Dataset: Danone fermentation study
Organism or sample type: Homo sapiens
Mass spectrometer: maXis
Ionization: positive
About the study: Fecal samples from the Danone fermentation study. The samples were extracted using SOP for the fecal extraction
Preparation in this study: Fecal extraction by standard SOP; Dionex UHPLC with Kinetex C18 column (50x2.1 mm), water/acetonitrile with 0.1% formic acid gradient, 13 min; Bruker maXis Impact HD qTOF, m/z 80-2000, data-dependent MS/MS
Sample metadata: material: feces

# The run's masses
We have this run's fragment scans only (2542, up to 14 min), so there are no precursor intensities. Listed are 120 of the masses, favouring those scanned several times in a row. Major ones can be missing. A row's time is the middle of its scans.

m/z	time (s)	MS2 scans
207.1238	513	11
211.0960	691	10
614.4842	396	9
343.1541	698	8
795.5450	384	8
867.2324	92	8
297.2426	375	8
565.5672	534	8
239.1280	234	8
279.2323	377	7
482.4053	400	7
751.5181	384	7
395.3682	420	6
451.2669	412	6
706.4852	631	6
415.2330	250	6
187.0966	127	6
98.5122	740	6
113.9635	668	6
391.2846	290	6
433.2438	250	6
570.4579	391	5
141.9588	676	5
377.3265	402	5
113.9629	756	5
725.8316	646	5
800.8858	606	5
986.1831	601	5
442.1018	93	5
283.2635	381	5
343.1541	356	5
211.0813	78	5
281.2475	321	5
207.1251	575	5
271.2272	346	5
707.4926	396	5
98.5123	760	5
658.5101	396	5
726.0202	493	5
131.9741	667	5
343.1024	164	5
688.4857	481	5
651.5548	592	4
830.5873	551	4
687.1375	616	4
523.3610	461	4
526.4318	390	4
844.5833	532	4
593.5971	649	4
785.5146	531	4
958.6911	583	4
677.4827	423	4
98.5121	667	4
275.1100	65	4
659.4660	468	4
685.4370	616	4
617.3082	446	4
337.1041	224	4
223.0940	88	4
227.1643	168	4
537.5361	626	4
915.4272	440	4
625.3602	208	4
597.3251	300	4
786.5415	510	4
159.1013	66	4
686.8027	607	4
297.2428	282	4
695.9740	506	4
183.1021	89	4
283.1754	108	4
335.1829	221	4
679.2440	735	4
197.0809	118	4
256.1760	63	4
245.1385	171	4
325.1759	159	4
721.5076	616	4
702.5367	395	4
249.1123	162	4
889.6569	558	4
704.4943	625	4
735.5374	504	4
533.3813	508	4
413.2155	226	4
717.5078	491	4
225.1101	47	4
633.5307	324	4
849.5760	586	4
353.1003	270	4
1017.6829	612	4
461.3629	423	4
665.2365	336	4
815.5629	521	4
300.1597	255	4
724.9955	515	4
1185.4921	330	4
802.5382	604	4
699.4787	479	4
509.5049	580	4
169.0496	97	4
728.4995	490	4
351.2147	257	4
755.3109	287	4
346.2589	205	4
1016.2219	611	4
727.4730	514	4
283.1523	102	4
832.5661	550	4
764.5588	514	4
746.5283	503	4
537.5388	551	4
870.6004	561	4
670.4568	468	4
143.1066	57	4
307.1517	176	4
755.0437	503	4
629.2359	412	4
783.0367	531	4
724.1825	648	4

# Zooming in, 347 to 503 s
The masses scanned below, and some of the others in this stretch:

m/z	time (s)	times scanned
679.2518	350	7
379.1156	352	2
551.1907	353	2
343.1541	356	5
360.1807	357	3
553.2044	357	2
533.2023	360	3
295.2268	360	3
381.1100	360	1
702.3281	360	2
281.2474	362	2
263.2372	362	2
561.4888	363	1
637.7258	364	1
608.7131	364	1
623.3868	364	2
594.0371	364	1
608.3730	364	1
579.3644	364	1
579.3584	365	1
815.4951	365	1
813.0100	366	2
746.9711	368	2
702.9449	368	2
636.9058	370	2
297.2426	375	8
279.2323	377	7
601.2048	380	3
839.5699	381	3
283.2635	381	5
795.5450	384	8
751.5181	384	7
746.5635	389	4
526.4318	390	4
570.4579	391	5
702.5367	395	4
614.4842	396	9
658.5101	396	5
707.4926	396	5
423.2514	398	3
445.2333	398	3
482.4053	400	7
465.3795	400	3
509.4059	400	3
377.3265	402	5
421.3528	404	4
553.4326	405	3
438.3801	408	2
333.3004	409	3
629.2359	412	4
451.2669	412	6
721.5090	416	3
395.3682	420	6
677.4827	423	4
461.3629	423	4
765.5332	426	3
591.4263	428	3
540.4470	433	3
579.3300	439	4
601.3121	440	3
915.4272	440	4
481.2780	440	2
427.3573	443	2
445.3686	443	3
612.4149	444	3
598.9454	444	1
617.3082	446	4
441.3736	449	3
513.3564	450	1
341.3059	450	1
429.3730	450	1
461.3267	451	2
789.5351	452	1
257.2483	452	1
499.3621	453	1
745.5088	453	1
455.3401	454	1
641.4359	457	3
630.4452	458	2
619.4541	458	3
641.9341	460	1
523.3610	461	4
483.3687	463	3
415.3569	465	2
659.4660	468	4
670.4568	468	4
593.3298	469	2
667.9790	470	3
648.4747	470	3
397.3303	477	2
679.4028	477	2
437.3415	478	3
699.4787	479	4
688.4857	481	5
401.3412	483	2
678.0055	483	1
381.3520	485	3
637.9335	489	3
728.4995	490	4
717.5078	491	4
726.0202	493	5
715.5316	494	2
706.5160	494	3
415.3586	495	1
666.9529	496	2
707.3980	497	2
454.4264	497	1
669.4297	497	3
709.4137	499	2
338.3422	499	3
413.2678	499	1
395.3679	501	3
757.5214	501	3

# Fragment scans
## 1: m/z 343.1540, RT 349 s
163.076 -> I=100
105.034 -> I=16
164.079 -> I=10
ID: Likely Di(propylene glycol) dibenzoate, CC(COCC(C)OC(=O)c1ccccc1)OC(=O)c1ccccc1 or a close isomer (C20H22O5, [M+H]+). Class: Benzene and substituted derivatives.
Annotated peaks:
163.076 C10H11O2+ (loss of C10H12O3)
105.034 C7H5O+
Possible structures for C20H22O5 [M+H]+ (probability):
Di(propylene glycol) dibenzoate, CC(COCC(C)OC(=O)c1ccccc1)OC(=O)c1ccccc1 (0.34)
2-(2-benzoyloxypropoxy)propyl benzoate, CC(COC(=O)c1ccccc1)OCC(C)OC(=O)c1ccccc1 (0.11)
3-(3-benzoyloxypropoxy)propyl benzoate, O=C(OCCCOCCCOC(=O)c1ccccc1)c1ccccc1 (0.10)
2-(1-benzoyloxypropan-2-yloxy)propyl benzoate, CC(COC(=O)c1ccccc1)OC(C)COC(=O)c1ccccc1 (0.09)
something else (0.36)

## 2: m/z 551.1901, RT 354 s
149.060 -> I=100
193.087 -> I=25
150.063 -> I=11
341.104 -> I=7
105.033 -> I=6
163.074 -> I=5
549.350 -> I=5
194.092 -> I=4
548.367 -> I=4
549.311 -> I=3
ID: C30H31O10+; most likely C30H30O10 as [M+H]+. No structure assigned. This scan alone may not settle the call.
Annotated peaks:
193.087 C11H13O3+
149.060 C9H9O2+
105.033 C7H5O+
Possible structures for C30H30O10 [M+H]+ (probability):
O=C(OCCOCCOC(=O)c1ccccc1C(=O)OCCOCCOC(=O)c1ccccc1)c1ccccc1 (in silico) (0.14)
something else (0.86)

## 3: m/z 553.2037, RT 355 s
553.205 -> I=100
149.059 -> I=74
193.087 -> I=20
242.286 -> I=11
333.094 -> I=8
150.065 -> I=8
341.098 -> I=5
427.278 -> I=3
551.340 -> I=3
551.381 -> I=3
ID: Tentative composition C28H34NaO10+.
Annotated peaks:
553.205 precursor
341.098 C17H18NaO6+
333.094 C15H18NaO7+
193.087 C11H13O3+
149.059 C9H9O2+
Possible structures for C28H34O10 [M+Na]+ (probability):
bis[2-(2-benzoyloxyethoxy)ethyl] hexanedioate, O=C(CCCCC(=O)OCCOCCOC(=O)c1ccccc1)OCCOCCOC(=O)c1ccccc1 (0.53)
something else (0.47)

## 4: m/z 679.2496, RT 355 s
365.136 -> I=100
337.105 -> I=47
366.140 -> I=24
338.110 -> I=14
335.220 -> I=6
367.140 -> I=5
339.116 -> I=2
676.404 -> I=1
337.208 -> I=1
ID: Ranked ion formulas (unconfirmed): C38H40NaO10+ 0.08. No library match.

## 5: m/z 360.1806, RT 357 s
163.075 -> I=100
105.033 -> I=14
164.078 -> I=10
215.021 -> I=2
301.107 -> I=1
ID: Elutes with scan 1, and the two masses fit one molecule, C20H22O5, as [M+H]+ there and [M+NH4]+ here. [M+NH4]+ of C20H22O5; best candidate, uncertain: Di(propylene glycol) dibenzoate, CC(COCC(C)OC(=O)c1ccccc1)OC(=O)c1ccccc1. Class: Benzene and substituted derivatives.
Annotated peaks:
163.075 C10H11O2+ (loss of C10H15NO3)
105.033 C7H5O+
Possible structures for C20H22O5 [M+NH4]+ (probability):
Di(propylene glycol) dibenzoate, CC(COCC(C)OC(=O)c1ccccc1)OC(=O)c1ccccc1 (0.51)
2-(2-benzoyloxypropoxy)propyl benzoate, CC(COC(=O)c1ccccc1)OCC(C)OC(=O)c1ccccc1 (0.14)
2-(1-benzoyloxypropan-2-yloxy)propyl benzoate, CC(COC(=O)c1ccccc1)OC(C)COC(=O)c1ccccc1 (0.06)
3-(3-benzoyloxypropoxy)propyl benzoate, O=C(OCCCOCCCOC(=O)c1ccccc1)c1ccccc1 (0.04)
something else (0.25)

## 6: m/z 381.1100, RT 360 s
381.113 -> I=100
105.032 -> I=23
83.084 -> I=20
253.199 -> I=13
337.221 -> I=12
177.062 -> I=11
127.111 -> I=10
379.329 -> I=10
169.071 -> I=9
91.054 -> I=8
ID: Elutes with scan 1, and the two masses fit one molecule, C20H22O5, as [M+H]+ there and [M+K]+ here. Without that clue: Small ions: 91.054 C7H7+. Often a marker: 91.054 (benzyl or tropylium); isomers are possible. Formula: undetermined. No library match.

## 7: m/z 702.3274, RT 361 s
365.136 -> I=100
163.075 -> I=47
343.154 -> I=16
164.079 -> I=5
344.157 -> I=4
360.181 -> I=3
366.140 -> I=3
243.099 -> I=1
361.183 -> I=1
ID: This mass peaks at the same time as that of scan 1, and the two masses fit one molecule, C20H22O5, as [M+H]+ there and [2M+NH4]+ here. That would make the ion C40H48NO10+.

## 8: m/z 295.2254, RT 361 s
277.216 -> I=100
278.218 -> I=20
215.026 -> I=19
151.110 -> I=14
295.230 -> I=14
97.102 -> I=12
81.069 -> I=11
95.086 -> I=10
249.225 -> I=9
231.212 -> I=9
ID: The ion is C18H31O3+. This scan alone may not settle the call.
Annotated peaks:
295.230 precursor
277.216 C18H29O2+ (loss of H2O)
95.086 C7H11+

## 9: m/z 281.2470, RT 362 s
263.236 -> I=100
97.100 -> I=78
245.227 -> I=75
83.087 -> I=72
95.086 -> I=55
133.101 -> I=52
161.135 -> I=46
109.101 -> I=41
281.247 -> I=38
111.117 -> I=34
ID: C18H33O2+; most likely C18H32O2 as [M+H]+. No structure assigned. Class: Fatty Acyls.
Annotated peaks:
281.247 precursor
263.236 C18H31O+ (loss of H2O)
245.227 C18H29+ (loss of 2 H2O)
133.101 C10H13+
111.117 C8H15+ (loss of C10H18O2)
109.101 C8H13+ (loss of C10H20O2)
95.086 C7H11+ (loss of C11H22O2)

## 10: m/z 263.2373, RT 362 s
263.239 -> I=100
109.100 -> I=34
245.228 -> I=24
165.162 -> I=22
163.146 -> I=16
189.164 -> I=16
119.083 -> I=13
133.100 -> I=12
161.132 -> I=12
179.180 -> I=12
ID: Mass differences fit H2O to 245.228. Small ions: 161.132 C12H17+. Formula: undetermined. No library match.

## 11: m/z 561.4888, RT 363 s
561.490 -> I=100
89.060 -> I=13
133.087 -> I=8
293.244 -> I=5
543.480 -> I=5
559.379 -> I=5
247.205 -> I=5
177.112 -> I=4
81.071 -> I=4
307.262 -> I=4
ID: Tentative composition C36H65O4+.

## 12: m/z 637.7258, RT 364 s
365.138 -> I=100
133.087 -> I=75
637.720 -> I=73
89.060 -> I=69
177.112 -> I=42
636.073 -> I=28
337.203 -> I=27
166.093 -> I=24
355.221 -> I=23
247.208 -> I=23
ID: Small ions: 89.060 C4H9O2+. Often a marker: 89.060 (polyethylene glycol unit); isomers are possible. Formula: undetermined. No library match.

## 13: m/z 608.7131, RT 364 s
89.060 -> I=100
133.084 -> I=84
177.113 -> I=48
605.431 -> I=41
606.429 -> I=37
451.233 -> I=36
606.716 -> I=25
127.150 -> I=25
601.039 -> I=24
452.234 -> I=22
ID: Small ions: 89.060 C4H9O2+. Often a marker: 89.060 (polyethylene glycol unit); isomers are possible. Formula: undetermined. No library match.

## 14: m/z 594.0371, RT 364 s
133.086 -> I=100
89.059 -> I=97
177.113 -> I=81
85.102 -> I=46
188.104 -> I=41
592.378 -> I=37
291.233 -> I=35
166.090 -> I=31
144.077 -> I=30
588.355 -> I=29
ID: Small ions: 133.086 C6H13O3+, 89.059 C4H9O2+, 85.102 C6H13+. Often a marker: 133.086 (polyethylene glycol unit), 89.059 (polyethylene glycol unit); isomers are possible. Formula: undetermined. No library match.

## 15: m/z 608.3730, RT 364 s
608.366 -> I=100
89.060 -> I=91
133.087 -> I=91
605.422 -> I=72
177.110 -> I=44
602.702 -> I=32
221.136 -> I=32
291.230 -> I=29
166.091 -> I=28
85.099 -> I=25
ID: Small ions: 133.087 C6H13O3+, 89.060 C4H9O2+. Often a marker: 133.087 (polyethylene glycol unit), 89.060 (polyethylene glycol unit); isomers are possible. Formula: undetermined. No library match.

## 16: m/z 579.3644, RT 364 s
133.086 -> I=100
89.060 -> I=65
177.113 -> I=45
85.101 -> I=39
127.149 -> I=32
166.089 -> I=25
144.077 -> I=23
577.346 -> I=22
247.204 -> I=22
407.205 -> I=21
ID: Small ions: 144.077 C5H10N3O2+, 133.086 C6H13O3+, 127.149 C9H19+, 89.060 C4H9O2+, 85.101 C6H13+. Often a marker: 133.086 (polyethylene glycol unit), 89.060 (polyethylene glycol unit); isomers are possible. Formula: undetermined. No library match.

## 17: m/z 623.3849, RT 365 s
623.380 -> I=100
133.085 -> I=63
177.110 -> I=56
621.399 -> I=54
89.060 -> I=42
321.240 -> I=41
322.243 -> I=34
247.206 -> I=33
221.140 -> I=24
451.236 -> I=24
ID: Small ions: 89.060 C4H9O2+. Often a marker: 89.060 (polyethylene glycol unit); isomers are possible. Formula: undetermined. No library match.

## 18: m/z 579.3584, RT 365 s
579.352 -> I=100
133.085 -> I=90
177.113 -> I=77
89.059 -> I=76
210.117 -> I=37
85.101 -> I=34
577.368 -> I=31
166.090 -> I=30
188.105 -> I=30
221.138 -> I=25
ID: Small ions: 89.059 C4H9O2+, 85.101 C6H13+. Often a marker: 89.059 (polyethylene glycol unit); isomers are possible. Formula: undetermined. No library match.

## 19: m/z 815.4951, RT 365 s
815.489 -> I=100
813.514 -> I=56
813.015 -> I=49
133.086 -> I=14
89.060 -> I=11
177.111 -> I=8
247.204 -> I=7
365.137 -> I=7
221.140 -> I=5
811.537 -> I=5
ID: Small ions: 133.086 C6H13O3+, 89.060 C4H9O2+. Often a marker: 133.086 (polyethylene glycol unit), 89.060 (polyethylene glycol unit); isomers are possible. Formula: undetermined. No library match.

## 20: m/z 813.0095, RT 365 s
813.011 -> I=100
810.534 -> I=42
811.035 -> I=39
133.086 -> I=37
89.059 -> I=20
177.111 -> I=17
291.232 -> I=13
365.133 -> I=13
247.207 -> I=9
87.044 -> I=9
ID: Small ions: 133.086 C6H13O3+, 89.059 C4H9O2+, 87.044 C4H7O2+. Often a marker: 133.086 (polyethylene glycol unit), 89.059 (polyethylene glycol unit); isomers are possible. Formula: undetermined. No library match.

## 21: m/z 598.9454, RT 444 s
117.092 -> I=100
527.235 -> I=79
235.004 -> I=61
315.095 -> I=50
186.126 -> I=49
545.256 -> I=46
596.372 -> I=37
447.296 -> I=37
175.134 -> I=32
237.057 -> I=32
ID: Formula: undetermined. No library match.

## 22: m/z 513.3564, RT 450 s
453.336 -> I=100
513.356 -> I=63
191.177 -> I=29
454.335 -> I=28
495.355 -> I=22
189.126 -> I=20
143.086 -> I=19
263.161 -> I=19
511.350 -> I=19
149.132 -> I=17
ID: Tentative composition C32H49O5+.

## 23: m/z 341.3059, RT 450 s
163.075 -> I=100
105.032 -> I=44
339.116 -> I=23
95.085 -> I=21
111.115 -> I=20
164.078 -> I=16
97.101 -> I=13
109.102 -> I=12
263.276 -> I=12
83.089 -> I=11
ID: Tentative composition C21H41O3+.

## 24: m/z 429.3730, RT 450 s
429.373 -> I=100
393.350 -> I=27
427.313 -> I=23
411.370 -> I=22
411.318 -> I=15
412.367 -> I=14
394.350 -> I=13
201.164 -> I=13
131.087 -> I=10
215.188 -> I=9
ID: Tentative composition C29H49O2+.

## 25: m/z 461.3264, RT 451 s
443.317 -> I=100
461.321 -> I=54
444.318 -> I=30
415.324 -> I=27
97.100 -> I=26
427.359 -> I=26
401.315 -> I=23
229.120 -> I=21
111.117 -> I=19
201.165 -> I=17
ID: Small ions: 111.117 C8H15+. Formula: undetermined. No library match.

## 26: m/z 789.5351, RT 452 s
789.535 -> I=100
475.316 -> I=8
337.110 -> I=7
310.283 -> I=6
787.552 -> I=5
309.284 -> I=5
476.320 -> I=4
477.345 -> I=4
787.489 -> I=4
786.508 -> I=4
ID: Tentative composition C40H78NaO13+. This ion alone may not settle the call.

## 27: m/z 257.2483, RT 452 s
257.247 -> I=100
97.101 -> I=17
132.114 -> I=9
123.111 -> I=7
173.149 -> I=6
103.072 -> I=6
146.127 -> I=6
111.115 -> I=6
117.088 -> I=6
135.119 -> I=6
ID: The ion is C16H33O2+. This scan alone may not settle the call.

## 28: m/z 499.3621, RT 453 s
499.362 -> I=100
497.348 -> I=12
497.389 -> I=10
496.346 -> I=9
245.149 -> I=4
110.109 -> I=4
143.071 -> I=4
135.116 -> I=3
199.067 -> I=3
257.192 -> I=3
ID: Small ions: 135.116 C10H15+. Formula: undetermined. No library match.

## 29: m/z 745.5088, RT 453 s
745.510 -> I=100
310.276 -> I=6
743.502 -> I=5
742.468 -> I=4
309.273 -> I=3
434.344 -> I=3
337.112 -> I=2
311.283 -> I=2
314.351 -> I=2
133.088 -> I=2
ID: Tentative composition C38H74NaO12+. This scan alone may not settle the call.

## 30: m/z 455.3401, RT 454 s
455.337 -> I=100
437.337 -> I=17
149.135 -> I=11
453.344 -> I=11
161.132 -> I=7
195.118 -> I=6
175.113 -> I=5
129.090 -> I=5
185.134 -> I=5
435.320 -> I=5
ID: Small ions: 161.132 C12H17+. Formula: undetermined. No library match.

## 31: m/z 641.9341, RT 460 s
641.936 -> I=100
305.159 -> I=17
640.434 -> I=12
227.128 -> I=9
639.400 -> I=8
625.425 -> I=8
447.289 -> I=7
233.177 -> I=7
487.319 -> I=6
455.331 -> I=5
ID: Formula: undetermined. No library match.

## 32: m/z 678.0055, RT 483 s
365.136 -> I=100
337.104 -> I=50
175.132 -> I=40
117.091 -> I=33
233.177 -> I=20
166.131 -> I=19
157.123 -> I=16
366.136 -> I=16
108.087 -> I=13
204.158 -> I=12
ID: Small ions: 157.123 C9H17O2+, 117.091 C6H13O2+. Formula: undetermined. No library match.

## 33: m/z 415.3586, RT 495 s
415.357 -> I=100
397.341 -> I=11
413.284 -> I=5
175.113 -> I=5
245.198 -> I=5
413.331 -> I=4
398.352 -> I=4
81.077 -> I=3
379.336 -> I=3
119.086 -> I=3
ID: Tentative composition C28H47O2+. This scan alone may not settle the call.

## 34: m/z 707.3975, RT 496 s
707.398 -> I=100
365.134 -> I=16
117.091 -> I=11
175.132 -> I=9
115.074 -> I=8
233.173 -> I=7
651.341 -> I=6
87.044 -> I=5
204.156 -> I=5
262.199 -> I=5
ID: Small ions: 117.091 C6H13O2+, 87.044 C4H7O2+. Formula: undetermined. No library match.

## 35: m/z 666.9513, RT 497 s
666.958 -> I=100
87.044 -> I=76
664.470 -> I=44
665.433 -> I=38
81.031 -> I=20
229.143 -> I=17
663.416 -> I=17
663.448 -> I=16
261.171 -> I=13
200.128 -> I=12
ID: Small ions: 87.044 C4H7O2+. Formula: undetermined. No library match.

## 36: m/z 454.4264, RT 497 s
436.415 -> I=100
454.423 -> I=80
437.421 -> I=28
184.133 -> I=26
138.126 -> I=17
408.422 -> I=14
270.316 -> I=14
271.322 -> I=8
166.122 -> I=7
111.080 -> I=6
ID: Tentatively 10-(octadecylamino)-10-oxodecanoic acid, CCCCCCCCCCCCCCCCCCNC(=O)CCCCCCCCC(=O)O or a related isomer (C28H55NO3, [M+H]+). Class: Fatty Acyls.
Annotated peaks:
454.423 precursor
436.415 C28H54NO2+ (loss of H2O)
270.316 C18H40N+ (loss of C10H16O3)
184.133 C10H18NO2+
166.122 C10H16NO+
111.080 C7H11O+

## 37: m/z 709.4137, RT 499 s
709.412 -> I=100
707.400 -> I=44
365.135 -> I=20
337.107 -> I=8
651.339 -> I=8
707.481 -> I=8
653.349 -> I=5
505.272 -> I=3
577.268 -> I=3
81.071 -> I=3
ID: Mass differences fit C4H8 to 653.349. Formula: undetermined. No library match.

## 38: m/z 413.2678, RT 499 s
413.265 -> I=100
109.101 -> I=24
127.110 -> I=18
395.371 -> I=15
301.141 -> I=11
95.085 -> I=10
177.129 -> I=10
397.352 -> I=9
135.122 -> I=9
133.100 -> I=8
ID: Tentative composition C24H38NaO4+. This scan alone may not settle the call.

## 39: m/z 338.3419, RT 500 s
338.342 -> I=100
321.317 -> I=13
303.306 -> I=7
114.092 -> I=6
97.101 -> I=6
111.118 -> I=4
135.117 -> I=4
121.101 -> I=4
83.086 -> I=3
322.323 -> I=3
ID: The ion is C22H44NO+. Class: Fatty Acyls.
Annotated peaks:
338.342 precursor
135.117 C10H15+
121.101 C9H13+
114.092 C6H12NO+
111.118 C8H15+
97.101 C7H13+
83.086 C6H11+

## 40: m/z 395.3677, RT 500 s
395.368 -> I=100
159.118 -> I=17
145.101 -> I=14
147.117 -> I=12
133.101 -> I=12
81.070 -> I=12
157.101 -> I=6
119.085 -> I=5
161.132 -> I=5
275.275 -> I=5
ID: Tentative composition C29H47+. Class: Steroids and steroid derivatives.
Annotated peaks:
395.368 precursor
161.132 C12H17+
157.101 C12H13+
147.117 C11H15+
145.101 C11H13+
133.101 C10H13+
81.070 C6H9+
Possible structures (probability):
Ikshusterol, CCC(CCC(C)C1CCC2C3C(O)C=C4CC(O)CCC4(C)C3CCC12C)C(C)C as [M+H-2H2O]+ (0.19)
Stigmast-4-ene-3,6-diol, CCC(CCC(C)C1CCC2C3CC(O)C4=CC(O)CCC4(C)C3CCC12C)C(C)C as [M+H-2H2O]+ (0.04)
CCC(CCC(C)C1CCC2C3C=CC4=CC=CCC4(C)C3CCC12C)C(C)C as [M+H]+ (0.04)
something else (0.73)

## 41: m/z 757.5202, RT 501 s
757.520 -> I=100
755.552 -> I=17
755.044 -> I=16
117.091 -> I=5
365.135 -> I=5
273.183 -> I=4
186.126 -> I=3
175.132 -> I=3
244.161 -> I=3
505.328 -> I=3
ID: Small ions: 117.091 C6H13O2+. Formula: undetermined. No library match.

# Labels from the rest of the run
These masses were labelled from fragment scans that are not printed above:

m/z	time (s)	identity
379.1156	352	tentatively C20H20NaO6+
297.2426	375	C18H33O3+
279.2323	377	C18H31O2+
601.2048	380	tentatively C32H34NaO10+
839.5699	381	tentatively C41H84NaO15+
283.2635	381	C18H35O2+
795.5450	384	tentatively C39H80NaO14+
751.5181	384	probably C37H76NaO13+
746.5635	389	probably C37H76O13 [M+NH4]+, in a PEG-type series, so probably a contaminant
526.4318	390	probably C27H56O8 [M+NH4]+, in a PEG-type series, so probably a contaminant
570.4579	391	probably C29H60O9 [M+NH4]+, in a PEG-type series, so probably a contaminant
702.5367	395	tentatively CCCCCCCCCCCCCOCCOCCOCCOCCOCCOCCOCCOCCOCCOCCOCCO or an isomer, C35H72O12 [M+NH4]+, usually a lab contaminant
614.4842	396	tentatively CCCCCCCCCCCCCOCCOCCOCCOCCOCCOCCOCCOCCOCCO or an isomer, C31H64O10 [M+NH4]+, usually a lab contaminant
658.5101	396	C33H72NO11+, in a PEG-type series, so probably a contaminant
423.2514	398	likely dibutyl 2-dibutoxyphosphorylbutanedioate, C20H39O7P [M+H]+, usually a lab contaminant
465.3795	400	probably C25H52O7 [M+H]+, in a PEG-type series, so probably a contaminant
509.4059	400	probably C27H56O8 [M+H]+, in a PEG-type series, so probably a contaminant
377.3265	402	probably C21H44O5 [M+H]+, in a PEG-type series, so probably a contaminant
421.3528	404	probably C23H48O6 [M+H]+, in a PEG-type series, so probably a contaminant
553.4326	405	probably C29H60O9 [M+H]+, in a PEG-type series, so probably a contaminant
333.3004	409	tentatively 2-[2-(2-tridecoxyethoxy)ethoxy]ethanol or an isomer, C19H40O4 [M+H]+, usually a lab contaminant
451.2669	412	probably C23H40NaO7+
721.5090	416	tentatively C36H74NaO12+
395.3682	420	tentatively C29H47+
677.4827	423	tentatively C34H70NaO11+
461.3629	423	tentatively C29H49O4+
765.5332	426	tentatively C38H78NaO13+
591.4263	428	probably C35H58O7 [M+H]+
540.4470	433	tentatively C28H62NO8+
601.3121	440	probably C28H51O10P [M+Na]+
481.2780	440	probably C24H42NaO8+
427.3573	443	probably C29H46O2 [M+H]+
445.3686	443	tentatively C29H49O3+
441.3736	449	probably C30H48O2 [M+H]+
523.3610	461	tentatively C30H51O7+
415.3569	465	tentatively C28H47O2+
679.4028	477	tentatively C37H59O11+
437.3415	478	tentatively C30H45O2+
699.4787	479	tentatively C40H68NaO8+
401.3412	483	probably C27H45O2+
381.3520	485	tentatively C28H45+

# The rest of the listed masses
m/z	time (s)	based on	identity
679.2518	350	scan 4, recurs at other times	unassigned (perhaps background, or a peak's tail)
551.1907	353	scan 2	probably C30H30O10 [M+H]+
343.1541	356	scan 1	likely Di(propylene glycol) dibenzoate or an isomer, C20H22O5 [M+H]+, usually a lab contaminant
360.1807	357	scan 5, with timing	probably [M+NH4]+ of the molecule that gives 343.1541 (likely Di(propylene glycol) dibenzoate or an isomer), usually a lab contaminant
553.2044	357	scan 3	tentatively C28H34NaO10+
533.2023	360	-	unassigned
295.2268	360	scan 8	probably C18H31O3+
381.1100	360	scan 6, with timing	probably [M+K]+ of the molecule that gives 343.1541 (likely Di(propylene glycol) dibenzoate or an isomer), usually a lab contaminant
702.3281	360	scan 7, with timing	probably [2M+NH4]+ of the molecule that gives 343.1541 (likely Di(propylene glycol) dibenzoate or an isomer), usually a lab contaminant
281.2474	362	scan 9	probably C18H32O2 [M+H]+
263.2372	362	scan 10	unassigned
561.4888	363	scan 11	tentatively C36H65O4+
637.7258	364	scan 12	unassigned
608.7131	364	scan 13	unassigned
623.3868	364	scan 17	unassigned
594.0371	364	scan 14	unassigned
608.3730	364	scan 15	unassigned
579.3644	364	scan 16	unassigned
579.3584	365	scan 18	unassigned
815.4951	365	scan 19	unassigned
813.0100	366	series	probably an ethoxylated polymer, one of a series 44.026 Da apart in neutral mass
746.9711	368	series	probably an ethoxylated polymer, one of a series 44.026 Da apart in neutral mass
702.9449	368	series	probably an ethoxylated polymer, one of a series 44.026 Da apart in neutral mass
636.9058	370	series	probably an ethoxylated polymer, one of a series 44.026 Da apart in neutral mass
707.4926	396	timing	probably [M+Na]+ of the molecule that gives 702.5367 (C35H72O12), usually a lab contaminant
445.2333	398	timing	probably [M+Na]+ of the molecule that gives 423.2514 (likely dibutyl 2-dibutoxyphosphorylbutanedioate), usually a lab contaminant
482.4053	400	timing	probably [M+NH4]+ of the molecule that gives 465.3795 (C25H52O7), in a PEG-type series, so probably a contaminant
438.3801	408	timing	probably [M+NH4]+ of the molecule that gives 421.3528 (C23H48O6), in a PEG-type series, so probably a contaminant
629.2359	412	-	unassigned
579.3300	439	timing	probably [M+H]+ of the molecule that gives 601.3121 (C28H51O10P)
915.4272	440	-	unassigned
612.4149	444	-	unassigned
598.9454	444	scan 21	unassigned
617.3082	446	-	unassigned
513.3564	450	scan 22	tentatively C32H49O5+
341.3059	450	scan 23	tentatively C21H41O3+
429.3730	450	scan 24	tentatively C29H49O2+
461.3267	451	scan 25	unassigned
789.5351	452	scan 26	tentatively C40H78NaO13+, in a PEG-type series, so probably a contaminant
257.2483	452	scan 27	probably C16H33O2+
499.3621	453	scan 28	unassigned
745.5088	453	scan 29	tentatively C38H74NaO12+, in a PEG-type series, so probably a contaminant
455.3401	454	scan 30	unassigned
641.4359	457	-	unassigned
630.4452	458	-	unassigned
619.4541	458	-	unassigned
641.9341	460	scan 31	unassigned
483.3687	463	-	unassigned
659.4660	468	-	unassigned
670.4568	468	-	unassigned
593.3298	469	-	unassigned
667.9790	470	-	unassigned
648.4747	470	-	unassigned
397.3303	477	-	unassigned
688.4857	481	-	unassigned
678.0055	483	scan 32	unassigned
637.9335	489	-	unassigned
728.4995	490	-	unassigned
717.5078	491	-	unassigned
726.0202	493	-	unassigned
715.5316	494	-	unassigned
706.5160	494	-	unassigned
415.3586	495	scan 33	tentatively C28H47O2+
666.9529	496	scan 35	unassigned
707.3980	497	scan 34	unassigned
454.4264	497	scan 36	tentatively 10-(octadecylamino)-10-oxodecanoic acid or an isomer, C28H55NO3 [M+H]+, usually a lab contaminant
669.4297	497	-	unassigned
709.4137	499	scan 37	unassigned
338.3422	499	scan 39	C22H44NO+
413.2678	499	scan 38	tentatively C24H38NaO4+
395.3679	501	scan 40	tentatively C29H47+
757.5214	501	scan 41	unassigned

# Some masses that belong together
- At 356 s, 4 masses probably come from one molecule, likely Di(propylene glycol) dibenzoate or an isomer (C20H22O5), usually a lab contaminant: 343.1541 [M+H]+, 360.1807 [M+NH4]+, 381.1100 [M+K]+ and 702.3281 [2M+NH4]+.
- At 395 s, 2 masses probably come from one molecule, tentatively CCCCCCCCCCCCCOCCOCCOCCOCCOCCOCCOCCOCCOCCOCCOCCO or an isomer (C35H72O12), usually a lab contaminant: 702.5367 [M+NH4]+ and 707.4926 [M+Na]+.
- At 398 s, 2 masses probably come from one molecule, likely dibutyl 2-dibutoxyphosphorylbutanedioate (C20H39O7P), usually a lab contaminant: 423.2514 [M+H]+ and 445.2333 [M+Na]+.
- At 400 s, 2 masses probably come from one molecule, C25H52O7, in a PEG-type series, so probably a contaminant: 465.3795 [M+H]+ and 482.4053 [M+NH4]+.
- At 404 s, 2 masses probably come from one molecule, C23H48O6, in a PEG-type series, so probably a contaminant: 421.3528 [M+H]+ and 438.3801 [M+NH4]+.
- At 440 s, 2 masses probably come from one molecule, C28H51O10P: 601.3121 [M+Na]+ and 579.3300 [M+H]+.